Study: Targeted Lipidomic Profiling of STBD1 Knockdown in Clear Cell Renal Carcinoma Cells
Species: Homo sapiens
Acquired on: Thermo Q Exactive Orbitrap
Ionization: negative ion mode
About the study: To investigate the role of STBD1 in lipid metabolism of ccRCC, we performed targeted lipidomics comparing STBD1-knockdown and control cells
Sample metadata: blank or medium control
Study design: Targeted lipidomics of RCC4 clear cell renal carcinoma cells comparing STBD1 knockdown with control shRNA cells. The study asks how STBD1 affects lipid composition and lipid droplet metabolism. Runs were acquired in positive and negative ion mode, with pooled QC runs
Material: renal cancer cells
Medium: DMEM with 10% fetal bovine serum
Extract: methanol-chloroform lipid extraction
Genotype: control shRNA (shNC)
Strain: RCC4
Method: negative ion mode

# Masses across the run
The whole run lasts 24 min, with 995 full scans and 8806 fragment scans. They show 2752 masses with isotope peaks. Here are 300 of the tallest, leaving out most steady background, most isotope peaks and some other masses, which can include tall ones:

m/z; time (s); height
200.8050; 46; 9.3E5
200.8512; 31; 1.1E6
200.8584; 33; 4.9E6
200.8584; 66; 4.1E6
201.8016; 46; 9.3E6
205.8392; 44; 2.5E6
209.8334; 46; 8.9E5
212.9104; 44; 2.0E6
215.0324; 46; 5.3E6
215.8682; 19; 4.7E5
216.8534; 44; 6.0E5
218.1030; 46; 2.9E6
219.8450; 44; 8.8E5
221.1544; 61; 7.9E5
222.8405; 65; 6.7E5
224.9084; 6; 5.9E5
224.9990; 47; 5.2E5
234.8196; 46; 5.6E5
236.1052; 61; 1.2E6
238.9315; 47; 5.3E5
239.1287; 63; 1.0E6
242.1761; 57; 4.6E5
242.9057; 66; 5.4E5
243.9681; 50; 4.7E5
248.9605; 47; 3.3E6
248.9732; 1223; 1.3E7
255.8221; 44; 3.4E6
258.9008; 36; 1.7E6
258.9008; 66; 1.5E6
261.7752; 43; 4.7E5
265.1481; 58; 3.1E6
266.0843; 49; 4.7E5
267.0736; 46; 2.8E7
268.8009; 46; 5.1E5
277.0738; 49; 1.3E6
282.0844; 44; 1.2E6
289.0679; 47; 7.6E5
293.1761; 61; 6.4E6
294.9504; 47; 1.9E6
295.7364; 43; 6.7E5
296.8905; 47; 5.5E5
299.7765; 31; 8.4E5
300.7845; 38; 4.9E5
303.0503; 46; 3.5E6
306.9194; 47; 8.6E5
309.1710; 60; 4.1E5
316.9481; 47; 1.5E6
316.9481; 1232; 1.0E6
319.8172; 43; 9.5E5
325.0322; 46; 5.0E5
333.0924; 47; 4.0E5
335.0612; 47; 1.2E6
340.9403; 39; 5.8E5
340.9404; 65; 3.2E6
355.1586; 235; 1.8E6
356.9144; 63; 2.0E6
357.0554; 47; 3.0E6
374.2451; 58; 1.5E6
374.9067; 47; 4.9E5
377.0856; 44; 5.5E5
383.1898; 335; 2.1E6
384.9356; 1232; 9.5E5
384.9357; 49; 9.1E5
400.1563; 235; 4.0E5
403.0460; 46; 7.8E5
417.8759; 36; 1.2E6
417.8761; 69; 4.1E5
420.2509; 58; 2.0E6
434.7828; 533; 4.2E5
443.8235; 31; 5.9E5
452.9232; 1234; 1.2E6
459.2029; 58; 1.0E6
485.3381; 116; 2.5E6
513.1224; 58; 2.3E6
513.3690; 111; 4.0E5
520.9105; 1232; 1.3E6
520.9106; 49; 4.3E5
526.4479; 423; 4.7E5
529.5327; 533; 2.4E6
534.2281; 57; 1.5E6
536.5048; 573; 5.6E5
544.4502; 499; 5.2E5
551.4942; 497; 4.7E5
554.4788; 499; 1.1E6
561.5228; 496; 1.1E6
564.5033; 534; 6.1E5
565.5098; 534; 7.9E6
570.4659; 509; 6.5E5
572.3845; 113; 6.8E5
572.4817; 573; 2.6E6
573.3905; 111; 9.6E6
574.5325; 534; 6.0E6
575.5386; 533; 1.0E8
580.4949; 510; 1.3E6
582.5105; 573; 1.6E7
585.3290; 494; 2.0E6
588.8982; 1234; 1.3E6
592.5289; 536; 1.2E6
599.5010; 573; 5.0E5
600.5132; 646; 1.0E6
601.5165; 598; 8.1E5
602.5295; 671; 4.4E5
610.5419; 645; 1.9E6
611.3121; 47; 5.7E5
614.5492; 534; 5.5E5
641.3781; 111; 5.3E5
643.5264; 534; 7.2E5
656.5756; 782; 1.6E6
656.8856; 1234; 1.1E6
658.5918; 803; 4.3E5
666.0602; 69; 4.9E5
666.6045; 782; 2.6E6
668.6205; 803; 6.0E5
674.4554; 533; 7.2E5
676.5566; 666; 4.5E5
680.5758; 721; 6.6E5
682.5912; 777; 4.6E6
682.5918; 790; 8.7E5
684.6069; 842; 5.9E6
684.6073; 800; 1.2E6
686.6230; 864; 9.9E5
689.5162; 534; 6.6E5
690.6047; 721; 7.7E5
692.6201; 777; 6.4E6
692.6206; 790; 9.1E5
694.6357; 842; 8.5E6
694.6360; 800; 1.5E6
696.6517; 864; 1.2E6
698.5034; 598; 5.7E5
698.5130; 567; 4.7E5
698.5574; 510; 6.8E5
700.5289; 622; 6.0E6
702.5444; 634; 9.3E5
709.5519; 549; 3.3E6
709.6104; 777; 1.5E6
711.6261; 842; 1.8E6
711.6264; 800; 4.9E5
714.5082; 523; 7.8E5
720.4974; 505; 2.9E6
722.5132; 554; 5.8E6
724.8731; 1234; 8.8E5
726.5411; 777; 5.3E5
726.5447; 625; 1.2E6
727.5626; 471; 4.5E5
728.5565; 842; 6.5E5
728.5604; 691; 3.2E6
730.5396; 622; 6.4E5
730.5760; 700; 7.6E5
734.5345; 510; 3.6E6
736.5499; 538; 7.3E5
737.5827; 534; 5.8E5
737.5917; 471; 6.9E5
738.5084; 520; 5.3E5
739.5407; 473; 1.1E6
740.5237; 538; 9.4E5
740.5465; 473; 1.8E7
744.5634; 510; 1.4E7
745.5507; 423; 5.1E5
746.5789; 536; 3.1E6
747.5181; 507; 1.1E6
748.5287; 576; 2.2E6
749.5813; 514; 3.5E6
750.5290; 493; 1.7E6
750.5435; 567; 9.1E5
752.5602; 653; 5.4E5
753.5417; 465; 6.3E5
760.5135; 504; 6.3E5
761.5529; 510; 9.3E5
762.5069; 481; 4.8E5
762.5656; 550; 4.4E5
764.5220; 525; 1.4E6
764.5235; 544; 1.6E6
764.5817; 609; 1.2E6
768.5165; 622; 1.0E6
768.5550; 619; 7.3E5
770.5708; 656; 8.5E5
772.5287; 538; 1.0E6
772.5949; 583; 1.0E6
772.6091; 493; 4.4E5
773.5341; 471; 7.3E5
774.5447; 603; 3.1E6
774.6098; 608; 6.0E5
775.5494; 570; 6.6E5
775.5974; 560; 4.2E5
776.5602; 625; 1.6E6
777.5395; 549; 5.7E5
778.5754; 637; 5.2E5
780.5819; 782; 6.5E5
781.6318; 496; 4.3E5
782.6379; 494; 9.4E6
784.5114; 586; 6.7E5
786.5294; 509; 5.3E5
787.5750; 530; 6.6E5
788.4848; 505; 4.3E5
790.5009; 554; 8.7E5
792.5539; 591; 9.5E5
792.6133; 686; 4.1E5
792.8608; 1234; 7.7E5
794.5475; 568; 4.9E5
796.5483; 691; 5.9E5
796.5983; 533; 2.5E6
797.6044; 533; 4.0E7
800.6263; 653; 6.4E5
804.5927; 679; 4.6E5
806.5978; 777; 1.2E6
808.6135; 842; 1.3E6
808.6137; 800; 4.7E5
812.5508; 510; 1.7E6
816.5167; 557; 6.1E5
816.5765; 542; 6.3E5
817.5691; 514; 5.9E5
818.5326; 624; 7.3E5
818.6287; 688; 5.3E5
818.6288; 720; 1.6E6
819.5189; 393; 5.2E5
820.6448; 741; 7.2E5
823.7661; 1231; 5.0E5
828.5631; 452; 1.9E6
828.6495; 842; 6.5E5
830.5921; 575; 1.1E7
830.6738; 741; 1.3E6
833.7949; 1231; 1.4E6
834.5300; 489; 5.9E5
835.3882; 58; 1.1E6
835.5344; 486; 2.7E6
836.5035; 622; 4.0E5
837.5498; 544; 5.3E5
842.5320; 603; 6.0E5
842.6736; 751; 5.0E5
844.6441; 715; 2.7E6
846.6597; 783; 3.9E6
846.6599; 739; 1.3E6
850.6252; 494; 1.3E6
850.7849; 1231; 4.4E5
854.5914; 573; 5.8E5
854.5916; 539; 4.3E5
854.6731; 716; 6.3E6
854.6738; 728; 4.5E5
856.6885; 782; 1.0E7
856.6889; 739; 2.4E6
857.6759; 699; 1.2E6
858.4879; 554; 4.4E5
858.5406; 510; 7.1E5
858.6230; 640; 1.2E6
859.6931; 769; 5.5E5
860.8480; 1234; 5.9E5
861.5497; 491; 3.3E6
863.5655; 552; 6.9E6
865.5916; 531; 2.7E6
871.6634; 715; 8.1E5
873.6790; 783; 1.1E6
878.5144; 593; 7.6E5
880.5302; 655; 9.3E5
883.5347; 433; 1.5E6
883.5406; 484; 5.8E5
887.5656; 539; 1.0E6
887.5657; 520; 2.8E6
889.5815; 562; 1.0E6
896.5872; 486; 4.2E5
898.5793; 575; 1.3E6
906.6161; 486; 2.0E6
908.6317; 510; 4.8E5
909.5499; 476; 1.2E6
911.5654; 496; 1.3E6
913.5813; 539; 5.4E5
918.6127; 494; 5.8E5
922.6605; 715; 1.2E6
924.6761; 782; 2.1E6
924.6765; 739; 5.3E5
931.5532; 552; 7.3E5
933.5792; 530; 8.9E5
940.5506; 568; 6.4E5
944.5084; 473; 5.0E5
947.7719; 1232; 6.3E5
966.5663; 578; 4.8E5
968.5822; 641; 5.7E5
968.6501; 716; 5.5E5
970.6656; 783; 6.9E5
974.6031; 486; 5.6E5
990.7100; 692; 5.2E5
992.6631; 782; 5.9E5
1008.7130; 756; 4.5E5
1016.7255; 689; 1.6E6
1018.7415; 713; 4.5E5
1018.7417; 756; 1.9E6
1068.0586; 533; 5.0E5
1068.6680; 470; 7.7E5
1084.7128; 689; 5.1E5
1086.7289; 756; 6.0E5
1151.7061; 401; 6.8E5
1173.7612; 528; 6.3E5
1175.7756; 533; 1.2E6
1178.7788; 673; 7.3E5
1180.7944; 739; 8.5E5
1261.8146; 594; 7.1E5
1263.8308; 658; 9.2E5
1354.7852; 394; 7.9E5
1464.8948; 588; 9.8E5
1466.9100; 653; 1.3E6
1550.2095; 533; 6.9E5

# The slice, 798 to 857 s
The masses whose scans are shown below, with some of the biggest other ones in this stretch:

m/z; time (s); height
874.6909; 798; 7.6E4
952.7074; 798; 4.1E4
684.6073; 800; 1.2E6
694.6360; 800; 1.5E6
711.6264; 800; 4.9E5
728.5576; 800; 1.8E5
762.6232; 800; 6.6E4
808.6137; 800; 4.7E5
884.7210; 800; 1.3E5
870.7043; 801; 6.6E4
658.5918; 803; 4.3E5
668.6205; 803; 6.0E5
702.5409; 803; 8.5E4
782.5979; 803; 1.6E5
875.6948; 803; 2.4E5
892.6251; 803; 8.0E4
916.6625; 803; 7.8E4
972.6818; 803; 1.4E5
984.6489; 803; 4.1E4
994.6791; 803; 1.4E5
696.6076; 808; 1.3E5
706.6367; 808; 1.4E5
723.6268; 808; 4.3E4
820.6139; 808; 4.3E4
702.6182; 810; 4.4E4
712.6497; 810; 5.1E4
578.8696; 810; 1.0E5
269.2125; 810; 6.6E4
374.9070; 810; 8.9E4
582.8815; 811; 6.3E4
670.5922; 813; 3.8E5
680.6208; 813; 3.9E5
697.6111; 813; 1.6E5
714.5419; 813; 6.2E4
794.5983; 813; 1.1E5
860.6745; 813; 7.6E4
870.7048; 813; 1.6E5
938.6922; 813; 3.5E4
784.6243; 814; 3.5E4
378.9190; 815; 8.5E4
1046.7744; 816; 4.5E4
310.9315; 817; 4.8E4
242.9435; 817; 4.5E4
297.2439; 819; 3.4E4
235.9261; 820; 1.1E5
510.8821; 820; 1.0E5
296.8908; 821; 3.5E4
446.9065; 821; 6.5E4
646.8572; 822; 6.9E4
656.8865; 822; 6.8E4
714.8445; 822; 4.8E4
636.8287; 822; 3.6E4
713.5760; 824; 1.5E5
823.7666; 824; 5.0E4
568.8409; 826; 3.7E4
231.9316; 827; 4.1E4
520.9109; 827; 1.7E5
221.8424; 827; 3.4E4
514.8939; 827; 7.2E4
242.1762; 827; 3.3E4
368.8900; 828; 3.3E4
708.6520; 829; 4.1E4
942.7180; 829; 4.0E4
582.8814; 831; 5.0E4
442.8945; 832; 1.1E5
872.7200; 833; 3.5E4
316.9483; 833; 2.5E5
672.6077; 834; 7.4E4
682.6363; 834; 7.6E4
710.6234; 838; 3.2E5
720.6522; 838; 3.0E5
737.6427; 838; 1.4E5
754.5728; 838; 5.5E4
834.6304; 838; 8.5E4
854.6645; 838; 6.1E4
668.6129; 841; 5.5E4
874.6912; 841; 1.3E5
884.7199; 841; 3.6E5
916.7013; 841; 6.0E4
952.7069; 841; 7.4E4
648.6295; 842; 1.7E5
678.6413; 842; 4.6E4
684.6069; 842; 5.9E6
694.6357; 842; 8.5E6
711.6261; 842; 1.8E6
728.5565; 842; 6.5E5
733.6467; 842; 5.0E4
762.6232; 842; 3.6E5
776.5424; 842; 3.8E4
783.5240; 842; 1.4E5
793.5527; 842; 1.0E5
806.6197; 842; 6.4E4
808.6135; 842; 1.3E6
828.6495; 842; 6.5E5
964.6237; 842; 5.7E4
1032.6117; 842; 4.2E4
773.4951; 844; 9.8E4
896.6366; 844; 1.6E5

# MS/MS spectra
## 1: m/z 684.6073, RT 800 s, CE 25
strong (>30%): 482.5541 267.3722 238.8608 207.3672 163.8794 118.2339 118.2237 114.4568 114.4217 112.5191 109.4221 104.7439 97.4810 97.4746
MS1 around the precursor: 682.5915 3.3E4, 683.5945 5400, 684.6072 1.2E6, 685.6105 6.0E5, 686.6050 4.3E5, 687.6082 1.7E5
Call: Tentative composition C42H83ClNO3-. Another ion of the same compound would help confirm this. Much of the strong signal is not assigned to this ion.

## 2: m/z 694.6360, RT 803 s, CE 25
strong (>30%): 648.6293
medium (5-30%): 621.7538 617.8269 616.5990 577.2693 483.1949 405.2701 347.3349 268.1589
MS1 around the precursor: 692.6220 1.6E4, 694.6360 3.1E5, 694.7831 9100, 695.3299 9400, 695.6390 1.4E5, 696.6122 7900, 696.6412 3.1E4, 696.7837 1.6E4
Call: Appears at about the same time as scan 1, and together they fit one molecule, C42H83NO3, as [M+Cl]- there and [M+HCOO]- here. The ion is then C43H84NO5-.
Assigned peaks: 648.6293 C42H82NO3- loss of CH2O2

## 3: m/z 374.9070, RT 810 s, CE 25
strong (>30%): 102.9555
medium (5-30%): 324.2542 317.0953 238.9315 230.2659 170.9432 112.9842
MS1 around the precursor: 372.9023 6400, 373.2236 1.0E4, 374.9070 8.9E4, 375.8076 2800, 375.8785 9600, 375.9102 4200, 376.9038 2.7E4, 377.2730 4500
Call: Likely salt cluster ion: C5H5O10ClNa5-. Confidence 0.97.

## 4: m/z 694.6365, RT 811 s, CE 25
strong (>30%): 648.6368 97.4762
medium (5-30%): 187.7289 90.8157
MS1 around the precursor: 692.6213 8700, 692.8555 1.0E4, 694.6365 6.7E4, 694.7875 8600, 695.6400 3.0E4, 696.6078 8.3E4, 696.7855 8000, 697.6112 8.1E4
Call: Comes out with scan 1, and the two masses fit one molecule, C42H83NO3, as [M+Cl]- there and [M+HCOO]- here. That would make the ion C43H84NO5-.

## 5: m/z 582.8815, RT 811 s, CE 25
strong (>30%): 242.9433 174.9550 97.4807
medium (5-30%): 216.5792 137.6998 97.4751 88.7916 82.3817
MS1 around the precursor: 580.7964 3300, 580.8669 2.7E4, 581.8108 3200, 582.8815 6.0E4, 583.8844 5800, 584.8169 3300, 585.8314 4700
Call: Likely inorganic or metal-containing ion. This scan alone may not settle the call. Confidence 0.78.

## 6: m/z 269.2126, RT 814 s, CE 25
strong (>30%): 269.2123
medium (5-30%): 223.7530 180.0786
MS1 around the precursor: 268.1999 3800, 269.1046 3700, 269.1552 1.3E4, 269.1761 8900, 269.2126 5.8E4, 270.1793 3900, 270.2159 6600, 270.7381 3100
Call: Tentative composition C16H29O3-. This scan alone may not settle the call.

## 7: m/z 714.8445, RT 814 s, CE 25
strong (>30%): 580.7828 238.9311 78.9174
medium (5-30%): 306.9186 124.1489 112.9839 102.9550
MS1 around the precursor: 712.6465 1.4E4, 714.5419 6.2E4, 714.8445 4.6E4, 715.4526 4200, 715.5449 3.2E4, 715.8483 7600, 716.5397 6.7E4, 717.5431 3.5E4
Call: Likely salt cluster ion: C10H10O20ClNa10-. This scan alone may not settle the call. Confidence 0.76. The spectrum may be mixed.

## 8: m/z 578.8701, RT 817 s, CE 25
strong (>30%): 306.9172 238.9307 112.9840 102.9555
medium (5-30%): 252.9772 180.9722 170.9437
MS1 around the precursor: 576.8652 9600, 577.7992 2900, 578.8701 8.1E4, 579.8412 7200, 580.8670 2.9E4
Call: Likely inorganic or metal-containing ion. Confidence 0.80.

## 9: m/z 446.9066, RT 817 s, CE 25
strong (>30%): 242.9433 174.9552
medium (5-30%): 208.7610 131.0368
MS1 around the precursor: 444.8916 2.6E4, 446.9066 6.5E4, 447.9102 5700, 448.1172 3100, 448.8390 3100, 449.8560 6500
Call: Likely inorganic or metal-containing ion. Confidence 0.65.

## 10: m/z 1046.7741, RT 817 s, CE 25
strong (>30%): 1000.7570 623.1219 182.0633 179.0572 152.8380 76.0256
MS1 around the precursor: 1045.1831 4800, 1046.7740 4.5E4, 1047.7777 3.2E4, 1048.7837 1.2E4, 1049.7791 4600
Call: Tentative composition C57H108NO15-. This scan alone may not settle the call.

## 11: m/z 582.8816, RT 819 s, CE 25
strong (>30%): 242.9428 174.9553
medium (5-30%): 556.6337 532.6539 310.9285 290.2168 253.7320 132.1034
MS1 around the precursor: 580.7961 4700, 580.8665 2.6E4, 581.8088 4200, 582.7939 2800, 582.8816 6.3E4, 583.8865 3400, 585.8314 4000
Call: Likely inorganic or metal-containing ion. This scan alone may not settle the call. Confidence 0.78.

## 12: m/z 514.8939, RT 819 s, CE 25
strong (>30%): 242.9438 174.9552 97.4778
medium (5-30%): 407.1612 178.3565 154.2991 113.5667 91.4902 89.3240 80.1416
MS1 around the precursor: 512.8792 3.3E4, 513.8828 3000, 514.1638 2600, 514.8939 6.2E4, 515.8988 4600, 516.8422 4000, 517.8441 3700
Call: Likely inorganic or metal-containing ion. This scan alone may not settle the call. Confidence 0.78.

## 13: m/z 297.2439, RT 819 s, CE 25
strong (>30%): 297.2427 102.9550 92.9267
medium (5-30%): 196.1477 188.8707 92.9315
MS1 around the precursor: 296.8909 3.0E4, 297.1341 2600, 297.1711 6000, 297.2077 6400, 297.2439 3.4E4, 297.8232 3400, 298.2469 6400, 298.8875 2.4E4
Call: Tentative composition C18H33O3-. The call may need more than this one scan. The spectrum may be mixed.

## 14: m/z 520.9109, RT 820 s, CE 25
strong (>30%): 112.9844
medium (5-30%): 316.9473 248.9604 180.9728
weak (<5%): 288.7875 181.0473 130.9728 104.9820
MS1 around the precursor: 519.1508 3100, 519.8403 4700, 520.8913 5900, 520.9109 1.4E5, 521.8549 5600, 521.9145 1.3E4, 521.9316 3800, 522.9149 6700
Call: Likely inorganic or metal-containing ion. Confidence 0.80.

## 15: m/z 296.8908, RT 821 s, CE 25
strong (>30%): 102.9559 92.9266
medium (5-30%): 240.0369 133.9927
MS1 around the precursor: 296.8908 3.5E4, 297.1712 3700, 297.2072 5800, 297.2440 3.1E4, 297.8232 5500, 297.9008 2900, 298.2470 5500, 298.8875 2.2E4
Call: Likely inorganic or metal-containing ion. Confidence 0.65. The spectrum may be mixed.

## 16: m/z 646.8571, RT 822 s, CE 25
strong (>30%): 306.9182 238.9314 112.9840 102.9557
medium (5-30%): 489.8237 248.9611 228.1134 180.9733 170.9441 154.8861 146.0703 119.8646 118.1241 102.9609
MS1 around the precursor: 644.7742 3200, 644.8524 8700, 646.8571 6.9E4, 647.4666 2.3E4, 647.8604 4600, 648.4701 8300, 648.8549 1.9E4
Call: Likely inorganic or metal-containing ion. Confidence 0.80.

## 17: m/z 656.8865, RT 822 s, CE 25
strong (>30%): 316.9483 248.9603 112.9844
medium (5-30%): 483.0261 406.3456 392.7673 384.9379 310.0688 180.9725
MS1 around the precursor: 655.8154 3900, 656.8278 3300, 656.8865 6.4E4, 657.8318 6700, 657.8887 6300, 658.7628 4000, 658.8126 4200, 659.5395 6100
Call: Likely inorganic or metal-containing ion. Confidence 0.80.

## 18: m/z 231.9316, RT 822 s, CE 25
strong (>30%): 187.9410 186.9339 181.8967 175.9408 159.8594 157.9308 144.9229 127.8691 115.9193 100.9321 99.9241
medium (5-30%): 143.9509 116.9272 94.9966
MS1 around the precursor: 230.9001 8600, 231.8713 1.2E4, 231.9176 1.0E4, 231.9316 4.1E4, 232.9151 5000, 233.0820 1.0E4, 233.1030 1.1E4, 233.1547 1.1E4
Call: Likely inorganic or metal-containing ion. Confidence 0.80.

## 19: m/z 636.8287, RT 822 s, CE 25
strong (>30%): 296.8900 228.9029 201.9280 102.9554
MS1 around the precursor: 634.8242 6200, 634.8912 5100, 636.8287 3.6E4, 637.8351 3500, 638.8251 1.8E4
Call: Likely inorganic or metal-containing ion. Confidence 0.80.

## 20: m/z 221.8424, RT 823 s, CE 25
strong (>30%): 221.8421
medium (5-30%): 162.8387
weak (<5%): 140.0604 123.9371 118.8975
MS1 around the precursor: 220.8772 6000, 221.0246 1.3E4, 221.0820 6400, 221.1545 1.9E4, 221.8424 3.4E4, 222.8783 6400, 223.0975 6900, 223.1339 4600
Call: Likely inorganic or metal-containing ion. Confidence 0.65.

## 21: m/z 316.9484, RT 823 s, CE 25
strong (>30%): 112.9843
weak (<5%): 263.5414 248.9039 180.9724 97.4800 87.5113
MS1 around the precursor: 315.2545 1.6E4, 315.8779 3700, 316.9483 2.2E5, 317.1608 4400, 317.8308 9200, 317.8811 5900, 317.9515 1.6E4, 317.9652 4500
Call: Likely inorganic or metal-containing ion. Confidence 0.80.

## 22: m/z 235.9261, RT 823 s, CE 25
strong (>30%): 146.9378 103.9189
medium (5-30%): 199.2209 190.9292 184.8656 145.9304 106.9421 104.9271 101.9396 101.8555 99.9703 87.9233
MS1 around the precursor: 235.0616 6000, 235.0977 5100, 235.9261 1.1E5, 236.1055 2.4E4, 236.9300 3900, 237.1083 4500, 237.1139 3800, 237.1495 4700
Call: Likely inorganic or metal-containing ion. Confidence 0.80.

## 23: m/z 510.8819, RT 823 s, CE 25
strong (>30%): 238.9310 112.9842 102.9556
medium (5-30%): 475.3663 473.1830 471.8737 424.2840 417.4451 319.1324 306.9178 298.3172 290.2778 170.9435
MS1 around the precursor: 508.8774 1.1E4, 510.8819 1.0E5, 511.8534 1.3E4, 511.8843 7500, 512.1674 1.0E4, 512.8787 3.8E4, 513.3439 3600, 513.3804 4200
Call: Likely inorganic or metal-containing ion. Confidence 0.80.

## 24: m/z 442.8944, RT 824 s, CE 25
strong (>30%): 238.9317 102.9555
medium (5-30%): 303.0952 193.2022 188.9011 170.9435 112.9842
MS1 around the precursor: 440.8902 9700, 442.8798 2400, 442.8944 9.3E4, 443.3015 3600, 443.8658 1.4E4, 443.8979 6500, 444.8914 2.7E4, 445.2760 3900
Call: Likely inorganic or metal-containing ion. Confidence 0.80.

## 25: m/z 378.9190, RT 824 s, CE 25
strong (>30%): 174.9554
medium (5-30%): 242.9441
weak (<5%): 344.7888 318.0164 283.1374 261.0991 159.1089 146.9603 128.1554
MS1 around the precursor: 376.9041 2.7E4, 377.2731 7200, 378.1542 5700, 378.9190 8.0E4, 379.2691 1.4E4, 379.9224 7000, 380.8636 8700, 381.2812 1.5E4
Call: Likely inorganic or metal-containing ion. Confidence 0.80.

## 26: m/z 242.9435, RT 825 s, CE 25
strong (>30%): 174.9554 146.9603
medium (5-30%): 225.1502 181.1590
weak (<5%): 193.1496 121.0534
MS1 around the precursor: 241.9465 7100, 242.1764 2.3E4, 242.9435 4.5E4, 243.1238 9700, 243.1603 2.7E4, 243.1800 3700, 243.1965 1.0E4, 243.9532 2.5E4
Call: Likely inorganic or metal-containing ion. This scan alone may not settle the call. Confidence 0.78. The spectrum may be mixed.

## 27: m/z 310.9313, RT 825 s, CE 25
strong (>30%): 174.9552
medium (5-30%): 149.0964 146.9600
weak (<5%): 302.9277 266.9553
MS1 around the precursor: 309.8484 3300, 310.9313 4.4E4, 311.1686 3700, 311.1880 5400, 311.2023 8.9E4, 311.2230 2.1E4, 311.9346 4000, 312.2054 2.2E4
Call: Likely inorganic or metal-containing ion. Confidence 0.65. The spectrum may be mixed.

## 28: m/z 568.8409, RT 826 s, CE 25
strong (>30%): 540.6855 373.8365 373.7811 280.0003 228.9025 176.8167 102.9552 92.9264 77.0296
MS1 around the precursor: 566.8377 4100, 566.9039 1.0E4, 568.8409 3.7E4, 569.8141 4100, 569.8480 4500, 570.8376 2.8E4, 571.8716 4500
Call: Likely inorganic or metal-containing ion. Confidence 0.65.

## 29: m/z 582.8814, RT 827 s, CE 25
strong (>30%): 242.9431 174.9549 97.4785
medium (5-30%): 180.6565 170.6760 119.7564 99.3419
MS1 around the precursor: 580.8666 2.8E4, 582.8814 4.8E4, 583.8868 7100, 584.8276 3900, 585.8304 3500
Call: Likely inorganic or metal-containing ion. This scan alone may not settle the call. Confidence 0.78.

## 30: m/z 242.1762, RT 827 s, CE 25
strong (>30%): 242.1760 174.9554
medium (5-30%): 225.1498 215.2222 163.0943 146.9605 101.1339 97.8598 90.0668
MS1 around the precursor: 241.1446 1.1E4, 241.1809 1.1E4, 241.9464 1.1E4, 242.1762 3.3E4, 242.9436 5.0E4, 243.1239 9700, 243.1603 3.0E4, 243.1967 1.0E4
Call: Tentative composition C13H24NO3-. The call may need more than this one scan. Much of the strong signal is not assigned to this ion.

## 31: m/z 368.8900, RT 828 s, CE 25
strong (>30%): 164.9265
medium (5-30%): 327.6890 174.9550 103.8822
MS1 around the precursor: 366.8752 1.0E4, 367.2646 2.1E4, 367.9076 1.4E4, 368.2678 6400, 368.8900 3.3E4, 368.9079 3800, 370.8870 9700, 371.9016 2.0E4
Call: Likely inorganic or metal-containing ion. Confidence 0.65.

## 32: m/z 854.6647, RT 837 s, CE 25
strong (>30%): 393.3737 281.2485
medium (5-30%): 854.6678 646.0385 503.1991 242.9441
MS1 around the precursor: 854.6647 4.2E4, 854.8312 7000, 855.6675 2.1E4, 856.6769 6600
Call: Tentative composition C49H93NO8P-. Confidence 0.85. Class: Glycerophospholipids.
Assigned peaks: 854.6678 C49H93NO8P- precursor; 393.3737 C26H49O2-; 281.2485 C18H33O2-

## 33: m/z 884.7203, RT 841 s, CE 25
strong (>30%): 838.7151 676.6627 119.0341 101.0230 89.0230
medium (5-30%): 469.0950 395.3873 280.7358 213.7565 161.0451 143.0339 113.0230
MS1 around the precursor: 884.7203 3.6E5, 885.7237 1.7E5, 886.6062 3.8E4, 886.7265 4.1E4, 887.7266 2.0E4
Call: The ion is C51H98NO10-. Confidence 0.97. Class: Sphingolipids.
Assigned peaks: 838.7151 C50H96NO8- loss of CH2O2; 676.6627 C44H86NO3-; 161.0451 C6H9O5-; 119.0341 C4H7O4-

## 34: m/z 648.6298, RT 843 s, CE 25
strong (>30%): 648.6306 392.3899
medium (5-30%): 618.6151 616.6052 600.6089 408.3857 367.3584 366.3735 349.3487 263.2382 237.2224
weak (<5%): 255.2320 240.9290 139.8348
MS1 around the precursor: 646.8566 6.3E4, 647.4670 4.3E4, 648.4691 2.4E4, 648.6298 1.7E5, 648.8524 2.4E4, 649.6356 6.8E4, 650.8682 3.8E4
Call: Tentative: Cer 42:1;O2 (C42H83NO3, [M-H]-). (ceramide).
Assigned peaks: 648.6306 C42H82NO3- precursor; 408.3857 C26H50NO2-; 392.3899 C26H50NO-; 367.3584 C24H47O2-; 366.3735 C24H48NO-; 263.2382 C18H31O-; 237.2224 C16H29O-

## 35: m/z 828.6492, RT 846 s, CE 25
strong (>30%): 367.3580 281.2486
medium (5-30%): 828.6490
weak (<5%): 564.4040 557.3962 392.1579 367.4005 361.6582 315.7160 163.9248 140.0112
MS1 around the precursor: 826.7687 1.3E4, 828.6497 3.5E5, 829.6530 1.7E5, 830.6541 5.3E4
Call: Fragments are those of a phosphatidylethanolamine. Mass fits PE 18:1_24:0, C47H92NO8P, as [M-H]-.
Assigned peaks: 828.6490 C47H91NO8P- precursor; 564.4040 C29H59NO7P-; 367.3580 C24H47O2-; 281.2486 C18H33O2-

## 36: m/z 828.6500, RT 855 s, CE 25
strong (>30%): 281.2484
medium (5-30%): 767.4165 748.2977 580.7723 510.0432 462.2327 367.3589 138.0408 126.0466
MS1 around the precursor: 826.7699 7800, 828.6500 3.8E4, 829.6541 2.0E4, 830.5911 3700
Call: Likely formula C47H92NO8P ([M-H]-, ion C47H91NO8P-). Confidence 0.81. Class: Glycerophospholipids.
Assigned peaks: 367.3589 C24H47O2-; 281.2484 C18H33O2-; 138.0408 C3H8NO5-; 126.0466 C10H6-•

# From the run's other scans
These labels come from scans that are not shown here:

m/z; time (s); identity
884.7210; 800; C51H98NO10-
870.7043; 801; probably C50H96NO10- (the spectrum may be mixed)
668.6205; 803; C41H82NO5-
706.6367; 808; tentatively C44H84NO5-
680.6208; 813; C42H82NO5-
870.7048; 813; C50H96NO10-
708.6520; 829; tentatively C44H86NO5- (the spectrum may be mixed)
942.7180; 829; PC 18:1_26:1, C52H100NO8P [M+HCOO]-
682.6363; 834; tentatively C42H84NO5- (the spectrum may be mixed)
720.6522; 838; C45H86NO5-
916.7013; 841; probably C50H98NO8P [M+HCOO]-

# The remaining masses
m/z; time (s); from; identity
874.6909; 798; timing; probably [M+Cl]- of the molecule that gives 884.7210 (C50H97NO8)
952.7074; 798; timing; probably [M+HCOO+HCOONa]- of the molecule that gives 884.7210 (C50H97NO8)
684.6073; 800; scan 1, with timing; probably [M+Cl]- of the molecule that gives 694.6360 (tentatively C42H83NO3)
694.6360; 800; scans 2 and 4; tentatively C43H84NO5-, which with 684.6073, 711.6264 and 762.6232 fits [M+HCOO]- of C42H83NO3
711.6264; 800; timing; probably [M+NO3]- of the molecule that gives 694.6360 (tentatively C42H83NO3)
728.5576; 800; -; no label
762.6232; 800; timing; probably [M+HCOO+HCOONa]- of the molecule that gives 694.6360 (tentatively C42H83NO3)
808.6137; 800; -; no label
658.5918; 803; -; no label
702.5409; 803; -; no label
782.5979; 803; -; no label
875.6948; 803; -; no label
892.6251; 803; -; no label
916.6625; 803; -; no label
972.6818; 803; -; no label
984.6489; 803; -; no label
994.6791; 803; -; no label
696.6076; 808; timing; probably [M+Cl]- of the molecule that gives 706.6367 (tentatively C43H83NO3)
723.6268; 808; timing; probably [M+NO3]- of the molecule that gives 706.6367 (tentatively C43H83NO3)
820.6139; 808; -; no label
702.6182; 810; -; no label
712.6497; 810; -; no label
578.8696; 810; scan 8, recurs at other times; probably an inorganic or metal-containing ion (perhaps background, or a peak's tail)
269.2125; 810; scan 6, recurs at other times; tentatively C16H29O3- (perhaps background, or a peak's tail)
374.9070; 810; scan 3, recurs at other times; probably a salt cluster ion (perhaps background, or a peak's tail)
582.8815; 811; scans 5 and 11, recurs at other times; probably an inorganic or metal-containing ion (perhaps background, or a peak's tail)
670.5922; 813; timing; probably [M+Cl]- of the molecule that gives 680.6208 (C41H81NO3)
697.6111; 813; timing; probably [M+NO3]- of the molecule that gives 680.6208 (C41H81NO3)
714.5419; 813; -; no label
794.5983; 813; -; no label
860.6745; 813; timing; probably [M+Cl]- of the molecule that gives 870.7048 (C49H95NO8)
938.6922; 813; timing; probably [M+HCOO+HCOONa]- of the molecule that gives 870.7048 (C49H95NO8)
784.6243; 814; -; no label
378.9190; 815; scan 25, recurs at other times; probably an inorganic or metal-containing ion (perhaps background, or a peak's tail)
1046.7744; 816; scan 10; tentatively C57H108NO15-
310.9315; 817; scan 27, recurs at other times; probably an inorganic or metal-containing ion (perhaps background, or a peak's tail)
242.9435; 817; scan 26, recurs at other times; probably an inorganic or metal-containing ion (perhaps background, or a peak's tail)
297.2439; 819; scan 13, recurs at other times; tentatively C18H33O3- (the spectrum may be mixed) (perhaps background, or a peak's tail)
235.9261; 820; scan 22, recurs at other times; probably an inorganic or metal-containing ion (perhaps background, or a peak's tail)
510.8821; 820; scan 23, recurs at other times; probably an inorganic or metal-containing ion (perhaps background, or a peak's tail)
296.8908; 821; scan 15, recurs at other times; probably an inorganic or metal-containing ion (perhaps background, or a peak's tail)
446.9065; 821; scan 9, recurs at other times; probably an inorganic or metal-containing ion (perhaps background, or a peak's tail)
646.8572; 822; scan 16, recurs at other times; probably an inorganic or metal-containing ion (perhaps background, or a peak's tail)
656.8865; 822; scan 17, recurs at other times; probably an inorganic or metal-containing ion (perhaps background, or a peak's tail)
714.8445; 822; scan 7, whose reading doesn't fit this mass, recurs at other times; no label (perhaps background, or a peak's tail)
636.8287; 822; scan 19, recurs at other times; probably an inorganic or metal-containing ion (perhaps background, or a peak's tail)
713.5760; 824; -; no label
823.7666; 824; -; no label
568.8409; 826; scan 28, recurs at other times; probably an inorganic or metal-containing ion (perhaps background, or a peak's tail)
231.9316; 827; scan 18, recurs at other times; probably an inorganic or metal-containing ion (perhaps background, or a peak's tail)
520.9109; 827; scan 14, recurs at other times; probably an inorganic or metal-containing ion (perhaps background, or a peak's tail)
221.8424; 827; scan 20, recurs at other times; probably an inorganic or metal-containing ion (perhaps background, or a peak's tail)
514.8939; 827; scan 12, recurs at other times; probably an inorganic or metal-containing ion (perhaps background, or a peak's tail)
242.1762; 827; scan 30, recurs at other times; tentatively C13H24NO3- (the spectrum may be mixed) (perhaps background, or a peak's tail)
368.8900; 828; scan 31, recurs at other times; probably an inorganic or metal-containing ion (perhaps background, or a peak's tail)
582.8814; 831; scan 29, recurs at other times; probably an inorganic or metal-containing ion (perhaps background, or a peak's tail)
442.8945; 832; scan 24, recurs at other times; probably an inorganic or metal-containing ion (perhaps background, or a peak's tail)
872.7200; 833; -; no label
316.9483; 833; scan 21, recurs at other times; probably an inorganic or metal-containing ion (perhaps background, or a peak's tail)
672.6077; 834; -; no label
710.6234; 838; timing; probably [M+Cl]- of the molecule that gives 720.6522 (C44H85NO3)
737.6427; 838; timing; probably [M+NO3]- of the molecule that gives 720.6522 (C44H85NO3)
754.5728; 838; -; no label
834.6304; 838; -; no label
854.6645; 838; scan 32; tentatively C49H93NO8P-
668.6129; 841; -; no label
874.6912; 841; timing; probably [M+Cl]- of the molecule that gives 884.7199 (C50H97NO8)
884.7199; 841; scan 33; C51H98NO10-, which with 874.6912 and 952.7069 fits [M+HCOO]- of C50H97NO8
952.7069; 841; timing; probably [M+HCOO+HCOONa]- of the molecule that gives 884.7199 (C50H97NO8)
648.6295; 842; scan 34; tentatively Cer 42:1;O2 or an isomer, C42H83NO3 [M-H]-
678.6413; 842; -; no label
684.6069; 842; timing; probably [M+Cl]- of the molecule that gives 648.6295 (tentatively Cer 42:1;O2 or an isomer)
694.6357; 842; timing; probably [M+HCOO]- of the molecule that gives 648.6295 (tentatively Cer 42:1;O2 or an isomer)
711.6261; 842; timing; probably [M+NO3]- of the molecule that gives 648.6295 (tentatively Cer 42:1;O2 or an isomer)
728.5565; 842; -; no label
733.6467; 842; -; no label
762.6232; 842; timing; probably [M+CF3COO]- of the molecule that gives 648.6295 (tentatively Cer 42:1;O2 or an isomer)
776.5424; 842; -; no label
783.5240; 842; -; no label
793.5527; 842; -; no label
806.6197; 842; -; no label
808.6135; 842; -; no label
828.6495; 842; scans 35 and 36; PE 18:1_24:0, C47H92NO8P [M-H]-
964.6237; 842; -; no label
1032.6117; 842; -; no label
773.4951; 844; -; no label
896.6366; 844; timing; probably [M-H+HCOONa]- of the molecule that gives 828.6495 (PE 18:1_24:0)

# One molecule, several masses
- At 800 s, 4 masses probably come from one molecule, C42H83NO3: 694.6360 [M+HCOO]-, 684.6073 [M+Cl]-, 711.6264 [M+NO3]- and 762.6232 [M+HCOO+HCOONa]-.
- At 800 s, 3 masses probably come from one molecule, C50H97NO8: 884.7210 [M+HCOO]-, 874.6909 [M+Cl]- and 952.7074 [M+HCOO+HCOONa]-.
- At 808 s, 3 masses probably come from one molecule, C43H83NO3: 706.6367 [M+HCOO]-, 696.6076 [M+Cl]- and 723.6268 [M+NO3]-.
- At 813 s, 3 masses probably come from one molecule, C41H81NO3: 680.6208 [M+HCOO]-, 670.5922 [M+Cl]- and 697.6111 [M+NO3]-.
- At 813 s, 3 masses probably come from one molecule, C49H95NO8: 870.7048 [M+HCOO]-, 860.6745 [M+Cl]- and 938.6922 [M+HCOO+HCOONa]-.
- At 838 s, 3 masses probably come from one molecule, C44H85NO3: 720.6522 [M+HCOO]-, 710.6234 [M+Cl]- and 737.6427 [M+NO3]-.
- At 841 s, 3 masses probably come from one molecule, C50H97NO8: 884.7199 [M+HCOO]-, 874.6912 [M+Cl]- and 952.7069 [M+HCOO+HCOONa]-.
- At 842 s, 2 masses probably come from one molecule, PE 18:1_24:0 (C47H92NO8P): 828.6495 [M-H]- and 896.6366 [M-H+HCOONa]-.
- At 842 s, 5 masses probably come from one molecule, tentatively Cer 42:1;O2 or an isomer (C42H83NO3): 648.6295 [M-H]-, 694.6357 [M+HCOO]-, 684.6069 [M+Cl]-, 711.6261 [M+NO3]- and 762.6232 [M+CF3COO]-.